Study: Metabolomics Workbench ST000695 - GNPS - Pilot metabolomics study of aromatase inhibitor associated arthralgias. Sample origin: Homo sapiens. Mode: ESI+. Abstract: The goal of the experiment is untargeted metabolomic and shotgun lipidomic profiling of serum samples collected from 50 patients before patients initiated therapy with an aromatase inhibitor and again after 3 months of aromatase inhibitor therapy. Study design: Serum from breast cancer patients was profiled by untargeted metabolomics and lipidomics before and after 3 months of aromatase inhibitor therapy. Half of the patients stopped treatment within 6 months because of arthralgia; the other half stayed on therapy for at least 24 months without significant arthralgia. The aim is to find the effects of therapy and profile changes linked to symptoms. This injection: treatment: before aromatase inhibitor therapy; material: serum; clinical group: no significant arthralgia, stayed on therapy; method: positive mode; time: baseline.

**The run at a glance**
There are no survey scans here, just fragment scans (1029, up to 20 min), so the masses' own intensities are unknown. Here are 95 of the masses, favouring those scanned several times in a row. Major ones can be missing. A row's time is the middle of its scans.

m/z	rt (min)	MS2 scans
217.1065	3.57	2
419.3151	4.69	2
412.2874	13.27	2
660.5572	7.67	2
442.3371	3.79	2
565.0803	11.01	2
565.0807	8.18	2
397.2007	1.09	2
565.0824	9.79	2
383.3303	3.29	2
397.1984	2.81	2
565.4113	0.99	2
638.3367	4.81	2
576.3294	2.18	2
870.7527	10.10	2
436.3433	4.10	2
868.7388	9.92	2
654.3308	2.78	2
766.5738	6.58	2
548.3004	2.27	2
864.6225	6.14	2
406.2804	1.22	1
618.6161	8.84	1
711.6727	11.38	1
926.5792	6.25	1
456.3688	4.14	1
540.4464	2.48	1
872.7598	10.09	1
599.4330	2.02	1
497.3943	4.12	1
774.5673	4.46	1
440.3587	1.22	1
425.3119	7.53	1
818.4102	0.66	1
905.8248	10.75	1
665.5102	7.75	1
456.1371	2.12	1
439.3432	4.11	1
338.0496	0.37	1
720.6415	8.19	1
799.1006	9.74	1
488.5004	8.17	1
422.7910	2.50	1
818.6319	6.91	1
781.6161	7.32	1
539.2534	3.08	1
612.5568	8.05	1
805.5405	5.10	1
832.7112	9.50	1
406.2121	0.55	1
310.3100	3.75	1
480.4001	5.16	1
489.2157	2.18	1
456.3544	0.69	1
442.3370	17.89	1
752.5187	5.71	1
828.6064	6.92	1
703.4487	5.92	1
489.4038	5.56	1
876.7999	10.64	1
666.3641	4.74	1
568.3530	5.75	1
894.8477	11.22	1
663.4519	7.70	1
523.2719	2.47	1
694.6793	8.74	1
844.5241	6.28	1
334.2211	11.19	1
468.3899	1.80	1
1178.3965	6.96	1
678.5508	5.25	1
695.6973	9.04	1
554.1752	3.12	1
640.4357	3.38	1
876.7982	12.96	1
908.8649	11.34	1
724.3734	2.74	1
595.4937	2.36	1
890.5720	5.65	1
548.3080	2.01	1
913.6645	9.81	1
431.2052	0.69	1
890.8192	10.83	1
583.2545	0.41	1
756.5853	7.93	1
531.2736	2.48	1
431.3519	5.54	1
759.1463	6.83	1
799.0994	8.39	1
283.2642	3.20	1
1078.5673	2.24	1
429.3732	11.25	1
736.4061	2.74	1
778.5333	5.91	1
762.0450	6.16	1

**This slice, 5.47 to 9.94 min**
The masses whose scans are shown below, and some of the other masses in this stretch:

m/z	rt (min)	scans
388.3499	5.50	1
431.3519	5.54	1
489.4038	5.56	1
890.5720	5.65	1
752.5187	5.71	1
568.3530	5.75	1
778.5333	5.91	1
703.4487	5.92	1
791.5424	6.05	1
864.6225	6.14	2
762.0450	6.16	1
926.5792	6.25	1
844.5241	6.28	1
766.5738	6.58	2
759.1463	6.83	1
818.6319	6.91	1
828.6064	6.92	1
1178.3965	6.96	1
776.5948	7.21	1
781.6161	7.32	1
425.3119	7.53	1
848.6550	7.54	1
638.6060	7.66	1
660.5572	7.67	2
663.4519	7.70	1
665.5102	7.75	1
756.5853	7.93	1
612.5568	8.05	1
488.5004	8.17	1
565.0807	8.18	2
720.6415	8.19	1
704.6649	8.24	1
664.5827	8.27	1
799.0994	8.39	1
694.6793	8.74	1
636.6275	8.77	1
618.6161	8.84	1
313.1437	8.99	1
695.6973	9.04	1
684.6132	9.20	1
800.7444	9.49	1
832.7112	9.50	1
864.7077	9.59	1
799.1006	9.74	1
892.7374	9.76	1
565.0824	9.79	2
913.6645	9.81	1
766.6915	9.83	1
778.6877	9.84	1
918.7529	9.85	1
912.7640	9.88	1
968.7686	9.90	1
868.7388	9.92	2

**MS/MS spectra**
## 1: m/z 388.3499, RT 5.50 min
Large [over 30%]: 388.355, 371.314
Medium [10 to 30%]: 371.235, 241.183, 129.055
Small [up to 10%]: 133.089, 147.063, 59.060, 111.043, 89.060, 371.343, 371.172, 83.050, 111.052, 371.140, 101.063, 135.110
Fragments with one fitting formula: 89.060 C4H9O2+, 83.050 C5H7O+, 59.060 C2H7N2+.

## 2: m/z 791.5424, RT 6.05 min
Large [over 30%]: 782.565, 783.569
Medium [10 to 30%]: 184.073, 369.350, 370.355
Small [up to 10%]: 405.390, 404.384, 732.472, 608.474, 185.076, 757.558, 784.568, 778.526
Tentative composition C43H78NNaO8P+. What was isolated is the M+1 isotope of that ion.

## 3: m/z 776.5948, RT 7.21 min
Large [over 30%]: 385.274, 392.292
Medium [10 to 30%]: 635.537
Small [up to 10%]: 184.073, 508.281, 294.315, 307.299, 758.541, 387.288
Tentative composition C44H84NNaO6P+. This ion alone may not settle the call. Confidence 0.58.
Peak formulas, by exact mass:
508.281: C25H44NNaO6P+

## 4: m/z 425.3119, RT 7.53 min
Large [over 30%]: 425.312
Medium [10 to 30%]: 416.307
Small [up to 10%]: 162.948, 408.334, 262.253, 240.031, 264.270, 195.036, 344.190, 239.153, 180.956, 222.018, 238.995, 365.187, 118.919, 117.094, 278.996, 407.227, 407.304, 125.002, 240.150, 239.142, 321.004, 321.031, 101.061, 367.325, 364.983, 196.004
Fragments with one fitting formula: 101.061 C5H9O2+.

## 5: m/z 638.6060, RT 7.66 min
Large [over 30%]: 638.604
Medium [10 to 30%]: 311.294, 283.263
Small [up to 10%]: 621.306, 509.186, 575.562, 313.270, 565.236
Tentative composition C40H80NO4+. Confidence 0.62.
Peak formulas, by exact mass:
283.263: C18H35O2+
311.294: C20H39O2+
638.604: C40H80NO4+ (precursor)

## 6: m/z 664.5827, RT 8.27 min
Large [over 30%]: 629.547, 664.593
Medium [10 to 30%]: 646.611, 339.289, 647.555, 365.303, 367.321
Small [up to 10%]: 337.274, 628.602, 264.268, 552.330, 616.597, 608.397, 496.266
Tentative composition C41H78NO5+.
Peak formulas, by exact mass:
264.268: C18H34N+
337.274: C21H37O3+
339.289: C21H39O3+
367.321: C23H43O3+
629.547: C41H73O4+ (loss of H2O + NH3)
664.593: C41H78NO5+ (precursor)

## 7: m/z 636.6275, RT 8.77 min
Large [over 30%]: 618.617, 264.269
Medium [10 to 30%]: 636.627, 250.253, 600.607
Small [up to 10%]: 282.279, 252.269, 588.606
Lipid: Cer 41:1;O2 (C41H81NO3, [M+H]+). Sum composition; the individual chains are not resolved.
Peak formulas, by exact mass:
250.253: C17H32N+
264.269: C18H34N+
282.279: C18H36NO+
600.607: C41H78NO+ (loss of 2 H2O)
618.617: C41H80NO2+ (loss of H2O)
636.627: C41H82NO3+ (precursor)

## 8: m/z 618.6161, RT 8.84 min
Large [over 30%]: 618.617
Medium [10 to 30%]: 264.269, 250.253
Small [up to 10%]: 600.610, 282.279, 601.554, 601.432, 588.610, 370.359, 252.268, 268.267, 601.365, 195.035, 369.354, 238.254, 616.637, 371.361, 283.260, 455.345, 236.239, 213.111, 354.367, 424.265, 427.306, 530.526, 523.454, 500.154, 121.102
Appears at about the same time as scan 7, and together they fit one molecule, C41H81NO3, as [M+H]+ there and [M+H-H2O]+ here. [M+H-H2O]+ of Cer 41:1;O2, C41H81NO3 (rule-based lipid annotation). Only the total of carbons and double bonds is known.
Peak formulas, by exact mass:
236.239: C16H30N+
238.254: C16H32N+
250.253: C17H32N+
252.268: C17H34N+
264.269: C18H34N+
282.279: C18H36NO+
588.610: C40H78NO+ (loss of CH2O)
600.610: C41H78NO+ (loss of H2O)
618.617: C41H80NO2+ (precursor)

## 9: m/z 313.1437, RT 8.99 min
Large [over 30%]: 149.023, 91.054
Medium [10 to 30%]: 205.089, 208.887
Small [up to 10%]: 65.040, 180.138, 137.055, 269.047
Benzyl butyl phthalate, CCCCOC(=O)c1ccccc1C(=O)OCc1ccccc1 or a close isomer (C19H20O4, [M+H]+). Confidence 0.95.
Ranked candidates for C19H20O4 [M+H]+:
Benzyl butyl phthalate, CCCCOC(=O)c1ccccc1C(=O)OCc1ccccc1 (0.41)
other (0.59)
Peak formulas, by exact mass:
65.040: C5H5+
91.054: C7H7+
149.023: C8H5O3+

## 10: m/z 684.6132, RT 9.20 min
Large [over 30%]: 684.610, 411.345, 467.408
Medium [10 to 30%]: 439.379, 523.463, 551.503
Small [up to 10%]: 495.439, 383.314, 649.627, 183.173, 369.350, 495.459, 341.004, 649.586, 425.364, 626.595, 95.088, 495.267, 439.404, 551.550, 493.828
Ion formula C41H82NO6+; adduct and structure open. Confidence 1.00.
Peak formulas, by exact mass:
369.350: C27H45+
383.314: C23H43O4+
411.345: C25H47O4+
439.379: C27H51O4+
467.408: C29H55O4+
495.439: C31H59O4+
551.503: C35H67O4+
684.610: C41H82NO6+ (precursor)

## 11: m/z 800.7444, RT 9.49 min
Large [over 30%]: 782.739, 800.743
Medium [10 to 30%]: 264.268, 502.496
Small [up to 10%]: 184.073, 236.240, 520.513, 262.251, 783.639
Likely formula C52H97NO4 ([M+H]+, ion C52H98NO4+). Confidence 0.91.
Ranked candidates for C52H97NO4 [M+H]+:
CCCCCC=CCC=CCCCCCCCC(=O)OCC(NC(=O)CCCCCCCCCCCCCCC)C(O)C=CCCCCCCCCCCCCC (in silico) (0.18)
other (0.82)
Peak formulas, by exact mass:
264.268: C18H34N+
502.496: C34H64NO+
782.739: C52H96NO3+ (loss of H2O)
800.743: C52H98NO4+ (precursor)

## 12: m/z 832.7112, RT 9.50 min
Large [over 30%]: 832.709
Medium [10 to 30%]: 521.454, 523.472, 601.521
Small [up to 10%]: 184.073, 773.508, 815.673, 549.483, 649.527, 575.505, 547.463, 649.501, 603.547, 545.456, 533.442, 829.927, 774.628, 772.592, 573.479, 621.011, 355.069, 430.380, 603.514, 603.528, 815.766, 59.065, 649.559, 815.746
Lipid: PC O-40:0 (C48H98NO7P, [M+H]+).
Peak formulas, by exact mass:
184.073: C5H15NO4P+
523.472: C33H63O4+
603.514: C35H72O5P+
603.547: C36H76O4P+
649.559: C37H78O6P+
832.709: C48H99NO7P+ (precursor)

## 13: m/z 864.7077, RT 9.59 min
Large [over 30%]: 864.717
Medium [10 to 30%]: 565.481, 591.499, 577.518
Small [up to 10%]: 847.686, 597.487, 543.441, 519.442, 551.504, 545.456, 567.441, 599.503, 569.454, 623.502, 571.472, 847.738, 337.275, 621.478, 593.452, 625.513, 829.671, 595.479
Tentative composition C55H94NO6+.
Peak formulas, by exact mass:
337.275: C21H37O3+
519.442: C33H59O4+
543.441: C35H59O4+
545.456: C35H61O4+
551.504: C35H67O4+
565.481: C35H65O5+
567.441: C37H59O4+
569.454: C37H61O4+
571.472: C37H63O4+
577.518: C37H69O4+
591.499: C37H67O5+
597.487: C39H65O4+
599.503: C39H67O4+
623.502: C41H67O4+
847.686: C55H91O6+ (loss of NH3)
864.717: C55H94NO6+ (precursor)

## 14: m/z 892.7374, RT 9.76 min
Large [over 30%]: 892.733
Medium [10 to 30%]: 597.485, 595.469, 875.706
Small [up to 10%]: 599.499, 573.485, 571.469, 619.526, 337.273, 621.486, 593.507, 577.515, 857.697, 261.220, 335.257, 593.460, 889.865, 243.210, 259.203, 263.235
Ion formula C57H98NO6+; adduct and structure open. Confidence 1.00.
Peak formulas, by exact mass:
261.220: C18H29O+
337.273: C21H37O3+
571.469: C37H63O4+
573.485: C37H65O4+
595.469: C39H63O4+
597.485: C39H65O4+
621.486: C41H65O4+
857.697: C57H93O5+ (loss of H2O + NH3)
892.733: C57H98NO6+ (precursor)

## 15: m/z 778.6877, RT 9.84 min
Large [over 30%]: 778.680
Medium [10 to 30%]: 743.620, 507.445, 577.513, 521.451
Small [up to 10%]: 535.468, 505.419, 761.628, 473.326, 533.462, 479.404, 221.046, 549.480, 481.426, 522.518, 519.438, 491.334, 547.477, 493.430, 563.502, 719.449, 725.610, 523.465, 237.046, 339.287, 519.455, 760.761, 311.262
Precursor ion composition C48H92NO6+; no structure assigned.
Peak formulas, by exact mass:
481.426: C30H57O4+
507.445: C32H59O4+
519.438: C33H59O4+
549.480: C34H63NO4+•
563.502: C36H67O4+

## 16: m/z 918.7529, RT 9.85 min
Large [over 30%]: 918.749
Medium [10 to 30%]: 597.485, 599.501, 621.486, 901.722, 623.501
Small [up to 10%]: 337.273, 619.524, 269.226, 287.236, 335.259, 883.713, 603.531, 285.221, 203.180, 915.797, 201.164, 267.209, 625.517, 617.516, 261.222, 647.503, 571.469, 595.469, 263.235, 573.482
Ion formula C59H100NO6+; adduct and structure open. Confidence 1.00. Class: Glycerolipids.
Peak formulas, by exact mass:
269.226: C20H29+
287.236: C20H31O+
335.259: C21H35O3+
337.273: C21H37O3+
597.485: C39H65O4+
599.501: C39H67O4+
603.531: C39H71O4+
621.486: C41H65O4+
623.501: C41H67O4+
883.713: C59H95O5+ (loss of H2O + NH3)
918.749: C59H100NO6+ (precursor)

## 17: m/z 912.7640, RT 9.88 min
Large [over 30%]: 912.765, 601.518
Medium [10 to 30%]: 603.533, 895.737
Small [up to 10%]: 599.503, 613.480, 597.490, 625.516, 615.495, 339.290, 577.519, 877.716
Tentative composition C57H102NO7+.
Peak formulas, by exact mass:
597.490: C39H65O4+
599.503: C39H67O4+
601.518: C39H69O4+
603.533: C39H71O4+
613.480: C39H65O5+
625.516: C41H69O4+
895.737: C57H99O7+ (loss of NH3)
912.765: C57H102NO7+ (precursor)

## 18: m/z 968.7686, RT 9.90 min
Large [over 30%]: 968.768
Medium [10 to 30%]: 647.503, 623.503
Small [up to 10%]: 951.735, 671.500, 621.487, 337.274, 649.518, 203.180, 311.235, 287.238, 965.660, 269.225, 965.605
Ion formula C63H102NO6+; adduct and structure open. Confidence 1.00.
Peak formulas, by exact mass:
203.180: C15H23+
269.225: C20H29+
287.238: C20H31O+
337.274: C21H37O3+
621.487: C41H65O4+
623.503: C41H67O4+
647.503: C43H67O4+
649.518: C43H69O4+
671.500: C45H67O4+
968.768: C63H102NO6+ (precursor)

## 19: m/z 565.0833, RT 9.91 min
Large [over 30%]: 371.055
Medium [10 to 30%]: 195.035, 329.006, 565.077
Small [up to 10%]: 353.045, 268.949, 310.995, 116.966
Candidate ion formulas, none certain: C16H27N2O16P2+, score 0.18.

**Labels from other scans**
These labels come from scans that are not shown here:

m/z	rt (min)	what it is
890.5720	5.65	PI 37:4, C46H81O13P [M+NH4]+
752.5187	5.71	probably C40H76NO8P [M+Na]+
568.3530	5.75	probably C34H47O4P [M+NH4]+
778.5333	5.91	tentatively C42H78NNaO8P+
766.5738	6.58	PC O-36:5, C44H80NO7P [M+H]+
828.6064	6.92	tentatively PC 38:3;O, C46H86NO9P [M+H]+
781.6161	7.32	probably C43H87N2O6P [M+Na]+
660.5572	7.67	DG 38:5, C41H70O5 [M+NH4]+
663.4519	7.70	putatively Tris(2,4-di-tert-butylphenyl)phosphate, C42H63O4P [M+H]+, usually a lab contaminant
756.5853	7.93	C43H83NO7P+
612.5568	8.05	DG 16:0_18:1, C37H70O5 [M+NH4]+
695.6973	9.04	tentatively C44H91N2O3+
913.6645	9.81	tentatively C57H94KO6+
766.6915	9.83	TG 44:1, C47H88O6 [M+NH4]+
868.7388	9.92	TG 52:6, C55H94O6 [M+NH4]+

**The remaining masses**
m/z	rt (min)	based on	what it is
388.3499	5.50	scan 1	unknown
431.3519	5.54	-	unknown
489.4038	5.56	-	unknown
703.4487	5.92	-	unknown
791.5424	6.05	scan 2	perhaps an isotope peak of C43H78NNaO8P+
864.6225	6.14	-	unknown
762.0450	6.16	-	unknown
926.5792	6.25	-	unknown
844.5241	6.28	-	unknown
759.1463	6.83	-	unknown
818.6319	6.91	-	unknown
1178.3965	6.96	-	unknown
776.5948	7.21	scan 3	tentatively C44H84NNaO6P+
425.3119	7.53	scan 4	unknown
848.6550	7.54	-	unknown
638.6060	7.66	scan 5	tentatively C40H80NO4+
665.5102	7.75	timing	probably [M+Na]+ of the molecule that gives 660.5572 (DG 38:5)
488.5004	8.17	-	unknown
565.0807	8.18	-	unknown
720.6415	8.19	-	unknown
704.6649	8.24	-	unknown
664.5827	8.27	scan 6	tentatively C41H78NO5+
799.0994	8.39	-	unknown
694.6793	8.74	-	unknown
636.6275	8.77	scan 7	Cer 41:1;O2, C41H81NO3 [M+H]+
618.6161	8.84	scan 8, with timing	probably [M+H-H2O]+ of the molecule that gives 636.6275 (Cer 41:1;O2)
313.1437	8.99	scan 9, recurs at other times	Benzyl butyl phthalate or an isomer, C19H20O4 [M+H]+, usually a lab contaminant (perhaps background, or a peak's tail)
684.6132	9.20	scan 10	C41H82NO6+
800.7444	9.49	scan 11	probably C52H97NO4 [M+H]+
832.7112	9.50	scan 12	PC O-40:0, C48H98NO7P [M+H]+
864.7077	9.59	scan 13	tentatively C55H94NO6+
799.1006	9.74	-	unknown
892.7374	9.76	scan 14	C57H98NO6+
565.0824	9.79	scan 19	unknown
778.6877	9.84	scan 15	C48H92NO6+
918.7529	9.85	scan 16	C59H100NO6+
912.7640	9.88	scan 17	tentatively C57H102NO7+
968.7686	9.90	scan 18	C63H102NO6+

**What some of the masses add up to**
- At 7.67 min, 2 masses probably come from one molecule, DG 38:5 (C41H70O5): 660.5572 [M+NH4]+ and 665.5102 [M+Na]+.
- At 8.77 min, 2 masses probably come from one molecule, Cer 41:1;O2 (C41H81NO3): 636.6275 [M+H]+ and 618.6161 [M+H-H2O]+.